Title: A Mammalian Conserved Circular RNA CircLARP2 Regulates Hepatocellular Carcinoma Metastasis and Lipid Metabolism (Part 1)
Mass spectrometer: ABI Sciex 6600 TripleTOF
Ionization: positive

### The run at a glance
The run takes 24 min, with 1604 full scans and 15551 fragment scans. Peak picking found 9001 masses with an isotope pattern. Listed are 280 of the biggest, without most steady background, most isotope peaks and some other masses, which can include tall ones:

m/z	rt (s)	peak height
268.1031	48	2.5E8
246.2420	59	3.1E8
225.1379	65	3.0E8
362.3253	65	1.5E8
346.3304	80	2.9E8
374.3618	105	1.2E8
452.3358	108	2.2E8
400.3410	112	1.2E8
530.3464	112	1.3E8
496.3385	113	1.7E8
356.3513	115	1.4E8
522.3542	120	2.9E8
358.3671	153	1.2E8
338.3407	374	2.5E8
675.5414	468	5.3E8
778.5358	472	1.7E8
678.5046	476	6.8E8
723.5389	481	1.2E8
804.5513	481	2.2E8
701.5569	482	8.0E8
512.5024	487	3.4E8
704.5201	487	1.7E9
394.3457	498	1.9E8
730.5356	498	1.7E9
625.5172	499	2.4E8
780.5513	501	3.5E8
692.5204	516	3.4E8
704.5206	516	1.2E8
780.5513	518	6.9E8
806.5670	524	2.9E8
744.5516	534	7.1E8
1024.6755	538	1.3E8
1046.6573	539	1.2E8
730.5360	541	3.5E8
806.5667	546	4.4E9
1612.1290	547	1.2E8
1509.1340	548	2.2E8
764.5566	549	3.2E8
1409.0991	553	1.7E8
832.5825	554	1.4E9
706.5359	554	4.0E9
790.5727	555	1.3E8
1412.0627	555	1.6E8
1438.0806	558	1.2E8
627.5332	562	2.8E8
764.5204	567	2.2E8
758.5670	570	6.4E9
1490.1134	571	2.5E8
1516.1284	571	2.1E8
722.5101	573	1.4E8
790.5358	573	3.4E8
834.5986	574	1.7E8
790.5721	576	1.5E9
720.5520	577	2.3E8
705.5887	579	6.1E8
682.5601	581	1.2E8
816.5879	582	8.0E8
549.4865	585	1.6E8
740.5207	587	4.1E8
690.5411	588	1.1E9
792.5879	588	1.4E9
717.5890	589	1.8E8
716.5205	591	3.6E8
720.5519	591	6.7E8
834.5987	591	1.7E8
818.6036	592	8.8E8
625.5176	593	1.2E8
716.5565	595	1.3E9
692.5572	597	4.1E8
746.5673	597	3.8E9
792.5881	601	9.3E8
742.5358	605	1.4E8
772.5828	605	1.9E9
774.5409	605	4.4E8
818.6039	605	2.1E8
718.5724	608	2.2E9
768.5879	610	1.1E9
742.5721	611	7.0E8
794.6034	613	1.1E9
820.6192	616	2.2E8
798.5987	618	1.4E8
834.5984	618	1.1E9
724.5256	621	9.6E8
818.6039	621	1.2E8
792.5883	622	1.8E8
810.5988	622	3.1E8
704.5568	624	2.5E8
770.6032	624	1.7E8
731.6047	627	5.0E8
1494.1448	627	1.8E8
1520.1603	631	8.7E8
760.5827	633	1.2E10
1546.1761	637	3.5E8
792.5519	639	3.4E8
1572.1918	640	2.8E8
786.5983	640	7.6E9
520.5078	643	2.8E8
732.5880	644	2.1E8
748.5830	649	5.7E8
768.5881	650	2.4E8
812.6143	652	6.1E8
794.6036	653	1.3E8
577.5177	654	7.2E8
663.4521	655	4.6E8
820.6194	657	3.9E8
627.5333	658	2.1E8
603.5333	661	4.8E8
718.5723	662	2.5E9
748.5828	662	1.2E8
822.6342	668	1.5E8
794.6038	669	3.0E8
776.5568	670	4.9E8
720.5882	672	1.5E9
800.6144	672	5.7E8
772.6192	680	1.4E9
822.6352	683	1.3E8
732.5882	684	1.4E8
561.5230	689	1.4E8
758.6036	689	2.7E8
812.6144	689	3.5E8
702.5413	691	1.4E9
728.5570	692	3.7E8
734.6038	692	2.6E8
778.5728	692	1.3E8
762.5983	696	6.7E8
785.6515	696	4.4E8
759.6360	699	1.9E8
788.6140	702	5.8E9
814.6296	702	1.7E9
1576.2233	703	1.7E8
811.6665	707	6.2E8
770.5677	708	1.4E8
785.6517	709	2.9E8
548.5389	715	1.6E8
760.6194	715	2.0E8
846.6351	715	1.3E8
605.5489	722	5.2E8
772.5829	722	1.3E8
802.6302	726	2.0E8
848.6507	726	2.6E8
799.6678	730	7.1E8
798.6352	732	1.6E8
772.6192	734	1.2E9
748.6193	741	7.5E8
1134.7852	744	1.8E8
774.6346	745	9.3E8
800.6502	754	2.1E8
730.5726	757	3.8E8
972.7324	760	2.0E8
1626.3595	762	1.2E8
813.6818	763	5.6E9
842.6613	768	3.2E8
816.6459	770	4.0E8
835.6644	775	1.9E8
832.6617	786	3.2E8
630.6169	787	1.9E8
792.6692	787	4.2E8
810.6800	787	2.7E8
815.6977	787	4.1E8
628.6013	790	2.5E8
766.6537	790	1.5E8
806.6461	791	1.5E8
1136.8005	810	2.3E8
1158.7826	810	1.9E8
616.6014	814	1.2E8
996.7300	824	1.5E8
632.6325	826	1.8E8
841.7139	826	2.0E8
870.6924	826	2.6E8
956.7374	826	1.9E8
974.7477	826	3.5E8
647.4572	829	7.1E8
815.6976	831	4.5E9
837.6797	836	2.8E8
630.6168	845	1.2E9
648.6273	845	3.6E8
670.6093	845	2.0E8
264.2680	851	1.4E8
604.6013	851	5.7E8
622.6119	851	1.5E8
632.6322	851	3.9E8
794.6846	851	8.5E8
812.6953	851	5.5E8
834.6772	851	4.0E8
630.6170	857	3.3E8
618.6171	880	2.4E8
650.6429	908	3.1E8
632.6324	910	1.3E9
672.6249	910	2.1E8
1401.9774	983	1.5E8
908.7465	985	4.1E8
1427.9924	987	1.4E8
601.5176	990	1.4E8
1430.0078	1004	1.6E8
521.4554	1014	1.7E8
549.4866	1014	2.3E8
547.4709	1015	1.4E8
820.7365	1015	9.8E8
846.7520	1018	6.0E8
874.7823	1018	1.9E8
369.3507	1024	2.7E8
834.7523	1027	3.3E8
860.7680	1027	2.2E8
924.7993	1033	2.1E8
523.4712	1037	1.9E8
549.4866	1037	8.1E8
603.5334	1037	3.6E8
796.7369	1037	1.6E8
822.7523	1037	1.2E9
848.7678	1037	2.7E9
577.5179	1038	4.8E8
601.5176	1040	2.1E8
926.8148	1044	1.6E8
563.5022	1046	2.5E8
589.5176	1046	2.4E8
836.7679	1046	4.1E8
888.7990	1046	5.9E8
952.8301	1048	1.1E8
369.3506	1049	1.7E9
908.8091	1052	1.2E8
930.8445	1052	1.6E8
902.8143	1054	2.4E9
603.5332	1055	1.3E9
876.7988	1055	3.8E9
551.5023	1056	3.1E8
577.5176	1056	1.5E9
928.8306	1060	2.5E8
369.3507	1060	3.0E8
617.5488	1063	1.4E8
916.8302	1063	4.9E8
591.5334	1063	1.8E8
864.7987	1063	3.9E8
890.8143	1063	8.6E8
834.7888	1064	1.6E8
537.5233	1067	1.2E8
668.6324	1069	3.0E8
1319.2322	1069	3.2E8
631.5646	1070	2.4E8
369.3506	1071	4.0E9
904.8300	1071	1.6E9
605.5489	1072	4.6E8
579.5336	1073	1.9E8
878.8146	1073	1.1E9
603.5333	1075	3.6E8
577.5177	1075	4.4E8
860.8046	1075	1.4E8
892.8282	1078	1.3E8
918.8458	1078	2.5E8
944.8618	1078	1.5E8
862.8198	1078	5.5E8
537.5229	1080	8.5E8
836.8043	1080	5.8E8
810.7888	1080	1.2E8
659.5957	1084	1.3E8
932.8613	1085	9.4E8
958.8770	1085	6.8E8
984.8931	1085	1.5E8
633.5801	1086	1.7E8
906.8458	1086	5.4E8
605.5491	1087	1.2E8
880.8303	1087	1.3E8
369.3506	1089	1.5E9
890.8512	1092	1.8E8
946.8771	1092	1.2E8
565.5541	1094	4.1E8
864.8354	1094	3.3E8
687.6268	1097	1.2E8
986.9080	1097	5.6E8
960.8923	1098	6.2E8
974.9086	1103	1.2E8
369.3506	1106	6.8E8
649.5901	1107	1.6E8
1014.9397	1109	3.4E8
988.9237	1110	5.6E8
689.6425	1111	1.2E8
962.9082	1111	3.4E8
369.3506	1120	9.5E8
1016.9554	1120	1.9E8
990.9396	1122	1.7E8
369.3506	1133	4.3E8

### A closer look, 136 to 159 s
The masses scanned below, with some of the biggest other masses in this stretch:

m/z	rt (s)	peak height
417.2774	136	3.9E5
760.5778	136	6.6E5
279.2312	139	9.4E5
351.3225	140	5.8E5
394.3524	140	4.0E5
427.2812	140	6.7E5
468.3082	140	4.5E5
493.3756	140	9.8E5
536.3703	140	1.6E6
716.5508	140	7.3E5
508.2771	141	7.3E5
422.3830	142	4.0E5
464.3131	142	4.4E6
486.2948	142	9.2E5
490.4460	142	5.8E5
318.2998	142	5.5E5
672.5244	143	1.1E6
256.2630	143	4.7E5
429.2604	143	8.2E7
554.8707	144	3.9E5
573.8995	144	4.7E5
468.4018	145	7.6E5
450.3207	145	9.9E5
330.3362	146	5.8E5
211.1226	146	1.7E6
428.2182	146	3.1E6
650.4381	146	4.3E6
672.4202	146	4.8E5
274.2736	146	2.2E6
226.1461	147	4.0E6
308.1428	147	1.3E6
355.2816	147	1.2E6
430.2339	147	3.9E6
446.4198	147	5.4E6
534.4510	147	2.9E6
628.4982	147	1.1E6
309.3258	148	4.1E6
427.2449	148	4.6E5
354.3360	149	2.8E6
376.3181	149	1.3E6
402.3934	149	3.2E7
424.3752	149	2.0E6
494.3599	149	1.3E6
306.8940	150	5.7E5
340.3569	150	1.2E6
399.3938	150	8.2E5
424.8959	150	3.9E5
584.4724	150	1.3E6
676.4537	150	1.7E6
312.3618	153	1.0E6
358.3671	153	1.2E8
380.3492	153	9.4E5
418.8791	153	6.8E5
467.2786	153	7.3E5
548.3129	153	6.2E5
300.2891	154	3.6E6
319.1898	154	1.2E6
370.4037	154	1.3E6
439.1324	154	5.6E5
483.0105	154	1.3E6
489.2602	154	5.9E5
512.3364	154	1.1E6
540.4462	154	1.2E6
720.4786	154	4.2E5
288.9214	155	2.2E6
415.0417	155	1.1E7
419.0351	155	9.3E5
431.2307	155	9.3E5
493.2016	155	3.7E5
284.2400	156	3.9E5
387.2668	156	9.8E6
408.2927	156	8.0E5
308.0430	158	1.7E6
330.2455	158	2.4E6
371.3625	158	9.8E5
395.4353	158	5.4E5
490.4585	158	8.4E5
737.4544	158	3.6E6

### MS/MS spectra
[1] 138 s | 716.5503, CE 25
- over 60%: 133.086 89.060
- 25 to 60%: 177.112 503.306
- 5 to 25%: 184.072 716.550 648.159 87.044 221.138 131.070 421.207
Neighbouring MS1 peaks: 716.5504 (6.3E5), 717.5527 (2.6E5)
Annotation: C36H78NO12+; most likely C36H74O12 as [M+NH4]+. No structure assigned. Likely class: Organooxygen compounds.
Structure candidates for C36H74O12 [M+NH4]+, most likely first: 0.46 CCCCCCCCCCCCCCOCCOCCOCCOCCOCCOCCOCCOCCOCCOCCOCCO; 0.54 none of these

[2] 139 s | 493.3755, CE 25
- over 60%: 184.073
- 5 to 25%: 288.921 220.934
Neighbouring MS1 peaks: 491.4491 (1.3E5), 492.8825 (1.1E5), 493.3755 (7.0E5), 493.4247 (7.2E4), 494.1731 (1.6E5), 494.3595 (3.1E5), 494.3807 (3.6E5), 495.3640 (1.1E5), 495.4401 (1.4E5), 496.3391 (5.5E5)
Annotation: Best ion formula, uncertain: C25H54N2O5P+.
Structure candidates for C25H53N2O5P [M+H]+, most likely first: 0.16 CCCCCCCCCCCCCCCCCC(=O)NCCOP(=O)([O-])OCC[N+](C)(C)C; 0.06 CCCCCCCCCCCCCC(=O)NC(CCCC)COP(=O)([O-])OCC[N+](C)(C)C; 0.04 CCCCCCCCCC(=O)NC(CCCCCCCC)COP(=O)([O-])OCC[N+](C)(C)C (in silico); 0.74 none of these

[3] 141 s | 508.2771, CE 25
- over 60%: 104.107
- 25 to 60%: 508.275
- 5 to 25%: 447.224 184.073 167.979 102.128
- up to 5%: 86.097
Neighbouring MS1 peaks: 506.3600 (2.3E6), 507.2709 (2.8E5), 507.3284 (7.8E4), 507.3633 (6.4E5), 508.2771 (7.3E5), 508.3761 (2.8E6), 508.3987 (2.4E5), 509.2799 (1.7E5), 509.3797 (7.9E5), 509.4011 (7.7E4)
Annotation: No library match. No formula scored well. Low-mass fragments fit 104.107 C5H14NO+, 102.128 C6H16N+. The spectrum may be mixed.

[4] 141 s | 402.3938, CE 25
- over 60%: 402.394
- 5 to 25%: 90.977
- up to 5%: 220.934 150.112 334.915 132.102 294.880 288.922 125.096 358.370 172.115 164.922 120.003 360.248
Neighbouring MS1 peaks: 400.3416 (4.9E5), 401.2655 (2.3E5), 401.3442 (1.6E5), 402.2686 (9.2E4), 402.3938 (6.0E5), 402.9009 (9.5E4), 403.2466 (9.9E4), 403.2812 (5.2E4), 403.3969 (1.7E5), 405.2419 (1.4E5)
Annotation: The ion is C24H52NO3+. A better scan would help confirm this.

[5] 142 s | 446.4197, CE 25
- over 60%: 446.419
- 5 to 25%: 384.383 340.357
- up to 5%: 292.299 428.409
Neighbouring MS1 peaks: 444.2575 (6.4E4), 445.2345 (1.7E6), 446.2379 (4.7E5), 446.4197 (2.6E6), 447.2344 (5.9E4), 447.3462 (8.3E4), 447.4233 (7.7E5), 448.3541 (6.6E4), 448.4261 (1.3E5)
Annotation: C26H56NO4+; most likely C26H55NO4 as [M+H]+. No structure assigned.

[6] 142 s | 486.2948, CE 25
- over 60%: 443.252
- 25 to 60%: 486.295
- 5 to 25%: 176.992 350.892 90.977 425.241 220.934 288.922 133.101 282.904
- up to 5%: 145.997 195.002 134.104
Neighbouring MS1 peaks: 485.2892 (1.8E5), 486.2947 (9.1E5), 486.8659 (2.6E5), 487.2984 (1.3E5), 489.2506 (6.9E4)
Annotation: A weak lead: LPE O-18:2, C23H46NO6P, [M+Na]+.

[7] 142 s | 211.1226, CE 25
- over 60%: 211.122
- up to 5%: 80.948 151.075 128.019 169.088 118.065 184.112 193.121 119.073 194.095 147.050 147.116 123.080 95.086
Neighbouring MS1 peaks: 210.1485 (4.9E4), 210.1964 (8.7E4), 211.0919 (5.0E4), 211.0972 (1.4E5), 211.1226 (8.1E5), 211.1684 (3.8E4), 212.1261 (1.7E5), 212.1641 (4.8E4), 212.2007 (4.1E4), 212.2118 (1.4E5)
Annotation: Assigned product ions: 184.112 C13H14N+, 118.065 C8H8N+. Best ion formula, uncertain: C14H15N2+.

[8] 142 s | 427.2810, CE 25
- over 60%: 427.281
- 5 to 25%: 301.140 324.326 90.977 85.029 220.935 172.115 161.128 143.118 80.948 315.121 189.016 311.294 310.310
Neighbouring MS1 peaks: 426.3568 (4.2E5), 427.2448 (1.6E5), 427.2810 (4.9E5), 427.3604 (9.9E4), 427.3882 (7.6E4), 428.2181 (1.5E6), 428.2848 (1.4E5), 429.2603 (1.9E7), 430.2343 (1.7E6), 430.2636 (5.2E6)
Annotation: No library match. No formula scored well. Low-mass fragments fit 161.128 C7H17N2O2+, 143.118 C7H15N2O+, 85.029 C4H5O2+.

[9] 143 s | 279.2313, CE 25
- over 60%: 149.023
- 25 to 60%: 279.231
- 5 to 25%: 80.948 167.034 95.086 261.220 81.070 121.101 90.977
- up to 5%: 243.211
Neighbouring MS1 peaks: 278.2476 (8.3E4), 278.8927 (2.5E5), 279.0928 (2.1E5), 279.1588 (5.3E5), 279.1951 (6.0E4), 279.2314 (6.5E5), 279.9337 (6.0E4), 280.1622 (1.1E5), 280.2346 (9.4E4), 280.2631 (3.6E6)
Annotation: The ion is C18H31O2+. Some main peaks are unassigned, so the spectrum may be mixed. The spectrum may be mixed.

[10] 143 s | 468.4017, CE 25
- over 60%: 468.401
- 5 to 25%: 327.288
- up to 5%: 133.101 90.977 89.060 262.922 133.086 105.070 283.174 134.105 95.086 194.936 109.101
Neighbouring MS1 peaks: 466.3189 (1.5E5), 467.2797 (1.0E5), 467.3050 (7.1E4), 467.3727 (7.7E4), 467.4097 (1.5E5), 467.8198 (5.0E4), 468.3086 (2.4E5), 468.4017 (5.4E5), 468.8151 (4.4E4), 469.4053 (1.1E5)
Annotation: Appears at about the same time as scan 5, and together they fit one molecule, C26H55NO4, as [M+H]+ there and [M+Na]+ here. So this ion is probably C26H55NNaO4+.

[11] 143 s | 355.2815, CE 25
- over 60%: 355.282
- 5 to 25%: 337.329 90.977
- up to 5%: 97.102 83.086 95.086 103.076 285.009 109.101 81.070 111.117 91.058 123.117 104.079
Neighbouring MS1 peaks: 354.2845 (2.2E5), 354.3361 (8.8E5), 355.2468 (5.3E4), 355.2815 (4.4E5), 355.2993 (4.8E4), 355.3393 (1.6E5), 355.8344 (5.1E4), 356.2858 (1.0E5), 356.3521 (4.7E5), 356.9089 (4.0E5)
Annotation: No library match. No formula scored well. Low-mass fragments fit 109.101 C8H13+, 103.076 C5H11O2+, 97.102 C7H13+, 95.086 C7H11+, 83.086 C6H11+.

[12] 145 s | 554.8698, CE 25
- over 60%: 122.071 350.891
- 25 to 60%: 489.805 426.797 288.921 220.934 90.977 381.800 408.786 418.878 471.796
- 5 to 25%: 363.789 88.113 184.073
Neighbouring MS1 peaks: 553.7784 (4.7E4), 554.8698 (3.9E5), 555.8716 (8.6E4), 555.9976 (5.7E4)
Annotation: Reads as inorganic or metal-containing ion.

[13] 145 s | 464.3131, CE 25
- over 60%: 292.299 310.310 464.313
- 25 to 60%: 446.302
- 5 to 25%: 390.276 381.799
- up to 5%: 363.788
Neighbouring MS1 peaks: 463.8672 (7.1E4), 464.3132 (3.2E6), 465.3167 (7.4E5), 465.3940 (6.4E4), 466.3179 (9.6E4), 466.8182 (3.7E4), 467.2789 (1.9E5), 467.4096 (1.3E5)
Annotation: Elutes with scan 6, and together they fit one molecule, C23H46NO6P, as [M+Na]+ there and [M+H]+ here. Assigned product ions: 446.302 C23H45NO5P+, 390.276 C20H41NO4P+, 310.310 C20H40NO+, 292.299 C20H38N+. Lipid LPE O-18:2 (C23H46NO6P, [M+H]+); chains and positions are not fixed.

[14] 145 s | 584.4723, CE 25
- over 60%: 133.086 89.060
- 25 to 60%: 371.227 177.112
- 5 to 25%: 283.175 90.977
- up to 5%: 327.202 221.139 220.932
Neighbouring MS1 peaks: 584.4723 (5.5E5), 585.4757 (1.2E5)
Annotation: Fragments: 371.227 C16H35O9+, 133.086 C6H13O3+, 89.060 C4H9O2+. [M+NH4]+ of C30H62O9; a weak lead is CCCCCCCCCCCCCCOCCOCCOCCOCCOCCOCCOCCOCCO or something close to it.

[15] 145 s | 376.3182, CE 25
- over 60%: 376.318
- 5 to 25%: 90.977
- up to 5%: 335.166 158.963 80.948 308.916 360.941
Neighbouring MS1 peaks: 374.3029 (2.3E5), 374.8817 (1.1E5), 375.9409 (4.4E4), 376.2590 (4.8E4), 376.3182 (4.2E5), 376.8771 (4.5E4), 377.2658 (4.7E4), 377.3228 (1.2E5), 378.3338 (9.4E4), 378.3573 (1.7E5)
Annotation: The ion is C22H43NNaO2+. This ion alone may not settle the call.

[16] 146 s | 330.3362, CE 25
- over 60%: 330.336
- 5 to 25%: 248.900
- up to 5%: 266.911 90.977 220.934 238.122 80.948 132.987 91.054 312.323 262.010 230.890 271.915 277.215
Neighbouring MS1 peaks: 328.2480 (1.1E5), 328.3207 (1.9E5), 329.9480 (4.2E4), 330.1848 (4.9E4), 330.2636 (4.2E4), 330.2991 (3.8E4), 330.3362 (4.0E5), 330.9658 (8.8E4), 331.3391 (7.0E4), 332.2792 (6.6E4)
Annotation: Best ion formula, uncertain: C20H44NO2+. This ion alone may not settle the call.

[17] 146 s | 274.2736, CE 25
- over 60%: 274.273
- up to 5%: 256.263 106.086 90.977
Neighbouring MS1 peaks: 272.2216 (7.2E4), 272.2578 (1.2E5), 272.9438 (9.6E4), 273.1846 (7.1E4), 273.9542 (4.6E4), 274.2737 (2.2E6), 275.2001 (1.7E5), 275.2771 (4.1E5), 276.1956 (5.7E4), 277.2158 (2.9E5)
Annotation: Fragments: 256.263 C16H34NO+, 106.086 C4H12NO2+. The ion is C16H36NO2+.

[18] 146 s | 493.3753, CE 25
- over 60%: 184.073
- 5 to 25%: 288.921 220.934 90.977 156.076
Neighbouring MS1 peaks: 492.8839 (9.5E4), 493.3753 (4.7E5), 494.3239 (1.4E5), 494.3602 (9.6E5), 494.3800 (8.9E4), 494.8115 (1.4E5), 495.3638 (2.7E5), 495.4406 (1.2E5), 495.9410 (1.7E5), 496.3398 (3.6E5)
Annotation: Best ion formula, uncertain: C25H54N2O5P+.
Structure candidates for C25H53N2O5P [M+H]+, most likely first: 0.16 CCCCCCCCCCCCCCCCCC(=O)NCCOP(=O)([O-])OCC[N+](C)(C)C; 0.06 CCCCCCCCCCCCCC(=O)NC(CCCC)COP(=O)([O-])OCC[N+](C)(C)C; 0.04 CCCCCCCCCC(=O)NC(CCCCCCCC)COP(=O)([O-])OCC[N+](C)(C)C (in silico); 0.74 none of these

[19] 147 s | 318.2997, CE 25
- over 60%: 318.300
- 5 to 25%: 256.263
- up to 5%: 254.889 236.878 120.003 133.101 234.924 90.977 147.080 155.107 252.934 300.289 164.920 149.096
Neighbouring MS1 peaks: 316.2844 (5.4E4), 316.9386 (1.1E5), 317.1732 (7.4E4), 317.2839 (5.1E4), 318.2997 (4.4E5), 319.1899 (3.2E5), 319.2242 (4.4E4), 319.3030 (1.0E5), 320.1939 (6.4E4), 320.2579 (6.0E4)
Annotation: Assigned product ions: 256.263 C16H34NO+, 133.101 C10H13+. C18H40NO3+; most likely C18H39NO3 as [M+H]+. No structure assigned.

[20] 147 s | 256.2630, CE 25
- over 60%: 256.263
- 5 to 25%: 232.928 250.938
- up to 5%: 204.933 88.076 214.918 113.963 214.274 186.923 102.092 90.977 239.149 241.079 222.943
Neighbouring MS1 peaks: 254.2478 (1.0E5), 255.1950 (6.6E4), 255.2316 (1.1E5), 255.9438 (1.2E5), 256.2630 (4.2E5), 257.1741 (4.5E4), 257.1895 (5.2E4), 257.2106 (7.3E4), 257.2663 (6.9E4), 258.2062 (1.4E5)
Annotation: Best ion formula, uncertain: C16H34NO+. This spectrum alone may not be enough to confirm it.

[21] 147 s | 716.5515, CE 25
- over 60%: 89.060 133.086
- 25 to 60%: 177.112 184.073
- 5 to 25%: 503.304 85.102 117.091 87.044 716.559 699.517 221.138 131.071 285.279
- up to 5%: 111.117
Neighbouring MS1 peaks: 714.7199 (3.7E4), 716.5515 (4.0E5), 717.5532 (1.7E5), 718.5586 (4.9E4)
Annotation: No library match. No formula scored well. Low-mass fragments fit 133.086 C6H13O3+, 131.071 C6H11O3+, 117.091 C6H13O2+, 89.060 C4H9O2+, 87.044 C4H7O2+.

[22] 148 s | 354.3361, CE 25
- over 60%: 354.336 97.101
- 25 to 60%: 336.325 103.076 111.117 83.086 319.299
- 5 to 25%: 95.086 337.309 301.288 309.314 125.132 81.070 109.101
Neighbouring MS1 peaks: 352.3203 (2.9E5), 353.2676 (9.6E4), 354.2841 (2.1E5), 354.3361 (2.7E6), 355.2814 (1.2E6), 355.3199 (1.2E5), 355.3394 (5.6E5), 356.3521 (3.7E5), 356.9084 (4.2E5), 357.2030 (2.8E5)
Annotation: Peaks explained: 336.325 C22H42NO+, 319.299 C22H39O+, 111.117 C8H15+, 103.076 C5H11O2+, 97.101 C7H13+, 83.086 C6H11+. The ion is C22H44NO2+.

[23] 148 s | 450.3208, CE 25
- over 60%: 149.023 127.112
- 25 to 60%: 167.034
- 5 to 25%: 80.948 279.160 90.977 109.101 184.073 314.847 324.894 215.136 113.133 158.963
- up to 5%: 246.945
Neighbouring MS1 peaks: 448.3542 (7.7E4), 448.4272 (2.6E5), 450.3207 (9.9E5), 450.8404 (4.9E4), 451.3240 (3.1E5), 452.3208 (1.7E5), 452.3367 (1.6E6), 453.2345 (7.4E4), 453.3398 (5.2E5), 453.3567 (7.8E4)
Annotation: Fragments: 149.023 C8H5O3+, 127.112 C8H15O+. Best ion formula, uncertain: C26H44NO5+. Likely class: Benzene and substituted derivatives.

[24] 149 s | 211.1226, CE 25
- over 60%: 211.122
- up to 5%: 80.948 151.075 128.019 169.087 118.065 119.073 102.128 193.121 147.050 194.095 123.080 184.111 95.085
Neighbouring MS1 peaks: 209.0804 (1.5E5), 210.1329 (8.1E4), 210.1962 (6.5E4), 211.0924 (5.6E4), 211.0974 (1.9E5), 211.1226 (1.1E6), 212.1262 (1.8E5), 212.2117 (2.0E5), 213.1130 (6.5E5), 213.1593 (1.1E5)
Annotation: Peaks explained: 118.065 C8H8N+, 95.085 C7H11+. Best ion formula, uncertain: C14H15N2+.

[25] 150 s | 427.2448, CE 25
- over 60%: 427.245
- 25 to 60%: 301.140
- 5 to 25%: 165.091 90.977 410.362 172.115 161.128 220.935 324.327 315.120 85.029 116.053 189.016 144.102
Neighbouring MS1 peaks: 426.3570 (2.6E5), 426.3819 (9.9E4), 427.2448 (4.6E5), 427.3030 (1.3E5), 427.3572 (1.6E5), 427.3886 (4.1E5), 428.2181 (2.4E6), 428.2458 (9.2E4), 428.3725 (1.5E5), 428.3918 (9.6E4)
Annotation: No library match. No formula scored well. Low-mass fragments fit 144.102 C7H14NO2+, 85.029 C4H5O2+. The spectrum may be mixed.

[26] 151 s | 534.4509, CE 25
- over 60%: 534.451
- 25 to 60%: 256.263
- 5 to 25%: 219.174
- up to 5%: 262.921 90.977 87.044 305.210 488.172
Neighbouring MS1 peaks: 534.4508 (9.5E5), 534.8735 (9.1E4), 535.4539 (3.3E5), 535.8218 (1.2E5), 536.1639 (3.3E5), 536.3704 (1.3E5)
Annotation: Best ion formula, uncertain: C33H60NO4+.
Structure candidates for C33H59NO4 [M+H]+, most likely first: 0.13 CCCCCCCCCCCCN(CCO)CCOC(=O)CCc1cc(C(C)(C)C)c(O)c(C(C)(C)C)c1 (in silico); 0.87 none of these

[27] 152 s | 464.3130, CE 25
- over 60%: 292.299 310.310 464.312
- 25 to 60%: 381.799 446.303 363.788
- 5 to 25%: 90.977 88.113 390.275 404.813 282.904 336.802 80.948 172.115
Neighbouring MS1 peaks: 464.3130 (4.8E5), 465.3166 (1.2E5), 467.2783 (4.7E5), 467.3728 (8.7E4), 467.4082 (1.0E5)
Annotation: Elutes with scan 6, and the two masses fit one molecule, C23H46NO6P, as [M+Na]+ there and [M+H]+ here. A weak lead: LPE O-18:2, C23H46NO6P, [M+H]+.

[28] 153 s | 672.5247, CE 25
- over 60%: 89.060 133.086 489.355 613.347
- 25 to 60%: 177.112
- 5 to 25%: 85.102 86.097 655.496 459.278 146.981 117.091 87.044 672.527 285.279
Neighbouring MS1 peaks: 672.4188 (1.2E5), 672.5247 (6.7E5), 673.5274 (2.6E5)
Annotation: Assigned product ions: 177.112 C8H17O4+, 133.086 C6H13O3+, 117.091 C6H13O2+, 89.060 C4H9O2+, 87.044 C4H7O2+, 85.102 C6H13+. C34H74NO11+; most likely C34H70O11 as [M+NH4]+. No structure assigned.
Structure candidates for C34H70O11 [M+NH4]+, most likely first: 0.44 CCCCCCCCCCCCCCOCCOCCOCCOCCOCCOCCOCCOCCOCCOCCO; 0.56 none of these

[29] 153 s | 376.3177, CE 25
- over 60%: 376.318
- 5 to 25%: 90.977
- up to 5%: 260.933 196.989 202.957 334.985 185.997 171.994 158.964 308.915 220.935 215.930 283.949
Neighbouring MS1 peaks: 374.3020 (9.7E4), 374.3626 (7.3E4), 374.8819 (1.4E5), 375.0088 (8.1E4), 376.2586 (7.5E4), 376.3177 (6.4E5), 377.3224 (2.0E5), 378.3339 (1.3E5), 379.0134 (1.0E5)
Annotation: The ion is C22H43NNaO2+. This ion alone may not settle the call.

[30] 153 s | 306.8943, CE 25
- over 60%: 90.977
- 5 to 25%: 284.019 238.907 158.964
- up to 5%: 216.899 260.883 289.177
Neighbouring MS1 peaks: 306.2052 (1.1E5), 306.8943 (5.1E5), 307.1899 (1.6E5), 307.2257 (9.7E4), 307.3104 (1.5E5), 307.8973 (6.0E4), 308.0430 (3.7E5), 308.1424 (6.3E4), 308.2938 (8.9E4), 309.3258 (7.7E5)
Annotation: Reads as inorganic or metal-containing ion.

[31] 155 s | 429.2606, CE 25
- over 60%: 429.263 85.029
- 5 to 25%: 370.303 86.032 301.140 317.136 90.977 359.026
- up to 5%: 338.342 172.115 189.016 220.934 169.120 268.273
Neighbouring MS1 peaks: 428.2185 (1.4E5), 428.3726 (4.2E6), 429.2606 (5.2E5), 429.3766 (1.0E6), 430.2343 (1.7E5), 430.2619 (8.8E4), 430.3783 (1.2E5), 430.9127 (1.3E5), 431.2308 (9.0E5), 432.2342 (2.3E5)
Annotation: C24H38NaO5+; most likely C24H38O5 as [M+Na]+. No structure assigned. This ion alone may not settle the call. The spectrum may be mixed.

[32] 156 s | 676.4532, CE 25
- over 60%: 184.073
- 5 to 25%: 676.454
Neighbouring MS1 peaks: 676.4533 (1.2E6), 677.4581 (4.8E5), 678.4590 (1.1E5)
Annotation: C35H67NO9P+; most likely C35H66NO9P as [M+H]+. No structure assigned. Likely class: Glycerophospholipids.

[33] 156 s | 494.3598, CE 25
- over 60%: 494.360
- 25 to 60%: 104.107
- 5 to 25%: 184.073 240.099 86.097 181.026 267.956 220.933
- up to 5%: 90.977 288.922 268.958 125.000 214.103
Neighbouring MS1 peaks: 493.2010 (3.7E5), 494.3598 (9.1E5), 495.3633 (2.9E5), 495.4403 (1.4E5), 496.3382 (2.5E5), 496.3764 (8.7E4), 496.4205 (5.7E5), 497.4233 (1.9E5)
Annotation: Best ion formula, uncertain: C25H53NO6P+. This spectrum alone may not be enough to confirm it.

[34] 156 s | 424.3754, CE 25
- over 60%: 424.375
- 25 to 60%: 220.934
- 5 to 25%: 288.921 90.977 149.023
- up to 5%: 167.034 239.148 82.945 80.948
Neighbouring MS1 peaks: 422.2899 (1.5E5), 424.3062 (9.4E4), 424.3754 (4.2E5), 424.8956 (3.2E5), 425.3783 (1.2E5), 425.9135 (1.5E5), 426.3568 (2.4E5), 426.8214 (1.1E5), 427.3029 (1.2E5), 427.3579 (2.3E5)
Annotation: The ion is C24H51NNaO3+. This ion alone may not settle the call.

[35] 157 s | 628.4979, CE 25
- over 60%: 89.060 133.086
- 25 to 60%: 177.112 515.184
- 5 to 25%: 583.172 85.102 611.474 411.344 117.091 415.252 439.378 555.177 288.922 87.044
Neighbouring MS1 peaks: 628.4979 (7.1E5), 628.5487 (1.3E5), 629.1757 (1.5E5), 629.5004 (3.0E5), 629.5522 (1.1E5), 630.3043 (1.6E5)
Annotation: Assigned product ions: 177.112 C8H17O4+, 133.086 C6H13O3+, 89.060 C4H9O2+, 85.102 C6H13+. [M+NH4]+ of C32H66O10; a weak lead is CCCCCCCCCCCCCCOCCOCCOCCOCCOCCOCCOCCOCCOCCO or something close to it.
Structure candidates for C32H66O10 [M+NH4]+, most likely first: 0.40 CCCCCCCCCCCCCCOCCOCCOCCOCCOCCOCCOCCOCCOCCO; 0.60 none of these

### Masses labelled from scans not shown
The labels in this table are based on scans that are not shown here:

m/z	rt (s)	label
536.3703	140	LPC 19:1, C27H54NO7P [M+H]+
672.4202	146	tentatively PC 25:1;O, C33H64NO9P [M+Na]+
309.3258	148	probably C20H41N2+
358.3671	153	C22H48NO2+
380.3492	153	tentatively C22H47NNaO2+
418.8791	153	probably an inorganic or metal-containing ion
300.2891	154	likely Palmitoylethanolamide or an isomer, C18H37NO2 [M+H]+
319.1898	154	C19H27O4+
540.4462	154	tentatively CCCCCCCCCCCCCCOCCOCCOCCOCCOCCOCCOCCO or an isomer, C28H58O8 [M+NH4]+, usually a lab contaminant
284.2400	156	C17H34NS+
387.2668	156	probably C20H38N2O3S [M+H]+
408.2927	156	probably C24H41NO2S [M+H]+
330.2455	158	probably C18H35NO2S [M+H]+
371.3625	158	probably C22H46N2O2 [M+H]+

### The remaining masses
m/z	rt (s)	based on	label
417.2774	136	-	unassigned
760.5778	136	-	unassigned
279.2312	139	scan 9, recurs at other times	probably C18H31O2+ (the spectrum may be mixed) (perhaps background, or a peak's tail)
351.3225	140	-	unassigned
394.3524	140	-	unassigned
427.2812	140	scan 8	unassigned
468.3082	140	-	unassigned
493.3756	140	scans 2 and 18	tentatively C25H54N2O5P+
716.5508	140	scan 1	probably C36H74O12 [M+NH4]+
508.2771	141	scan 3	unassigned
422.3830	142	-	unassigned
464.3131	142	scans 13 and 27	LPE O-18:2, C23H46NO6P [M+H]+
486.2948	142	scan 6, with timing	probably [M+Na]+ of the molecule that gives 464.3131 (LPE O-18:2)
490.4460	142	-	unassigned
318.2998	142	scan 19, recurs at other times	probably C18H39NO3 [M+H]+ (perhaps background, or a peak's tail)
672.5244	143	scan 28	probably C34H70O11 [M+NH4]+
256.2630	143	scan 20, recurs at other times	tentatively C16H34NO+ (perhaps background, or a peak's tail)
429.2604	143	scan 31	probably C24H38O5 [M+Na]+ (the spectrum may be mixed)
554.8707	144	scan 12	probably an inorganic or metal-containing ion
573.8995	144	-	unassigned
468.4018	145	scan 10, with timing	probably [M+Na]+ of the molecule that gives 446.4198 (C26H55NO4)
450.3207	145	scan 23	tentatively C26H44NO5+
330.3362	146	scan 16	tentatively C20H44NO2+
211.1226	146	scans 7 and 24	tentatively C14H15N2+
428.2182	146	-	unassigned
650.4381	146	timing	probably [M+H]+ of the molecule that gives 672.4202 (tentatively PC 25:1;O)
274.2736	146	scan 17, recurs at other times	C16H36NO2+ (perhaps background, or a peak's tail)
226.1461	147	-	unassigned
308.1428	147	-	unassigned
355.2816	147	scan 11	unassigned
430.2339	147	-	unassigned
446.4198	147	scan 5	probably C26H55NO4 [M+H]+
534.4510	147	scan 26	tentatively C33H60NO4+
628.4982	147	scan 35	tentatively CCCCCCCCCCCCCCOCCOCCOCCOCCOCCOCCOCCOCCOCCO or an isomer, C32H66O10 [M+NH4]+, usually a lab contaminant
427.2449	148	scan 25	unassigned
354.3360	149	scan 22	C22H44NO2+
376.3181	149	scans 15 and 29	probably C22H43NNaO2+
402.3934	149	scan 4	probably C24H52NO3+
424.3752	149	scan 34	probably C24H51NNaO3+
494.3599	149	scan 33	tentatively C25H53NO6P+
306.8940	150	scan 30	probably an inorganic or metal-containing ion
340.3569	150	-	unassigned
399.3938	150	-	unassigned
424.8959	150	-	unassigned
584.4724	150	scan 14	tentatively CCCCCCCCCCCCCCOCCOCCOCCOCCOCCOCCOCCOCCO or an isomer, C30H62O9 [M+NH4]+, usually a lab contaminant
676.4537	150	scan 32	probably C35H66NO9P [M+H]+
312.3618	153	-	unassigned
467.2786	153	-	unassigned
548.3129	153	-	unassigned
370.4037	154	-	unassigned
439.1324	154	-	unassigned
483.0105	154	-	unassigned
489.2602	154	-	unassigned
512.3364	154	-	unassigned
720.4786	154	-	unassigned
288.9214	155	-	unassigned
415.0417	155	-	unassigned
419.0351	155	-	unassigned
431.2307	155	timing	probably [M+2Na-H]+ of the molecule that gives 387.2668 (C20H38N2O3S)
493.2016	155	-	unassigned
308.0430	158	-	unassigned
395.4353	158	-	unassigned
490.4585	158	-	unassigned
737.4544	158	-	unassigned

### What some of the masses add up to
- At 142 s, 2 masses probably come from one molecule, LPE O-18:2 (C23H46NO6P): 464.3131 [M+H]+ and 486.2948 [M+Na]+.
- At 146 s, 2 masses probably come from one molecule, tentatively PC 25:1;O (C33H64NO9P): 672.4202 [M+Na]+ and 650.4381 [M+H]+.
- At 147 s, 2 masses probably come from one molecule, C26H55NO4: 446.4198 [M+H]+ and 468.4018 [M+Na]+.
- At 156 s, 2 masses probably come from one molecule, C20H38N2O3S: 387.2668 [M+H]+ and 431.2307 [M+2Na-H]+.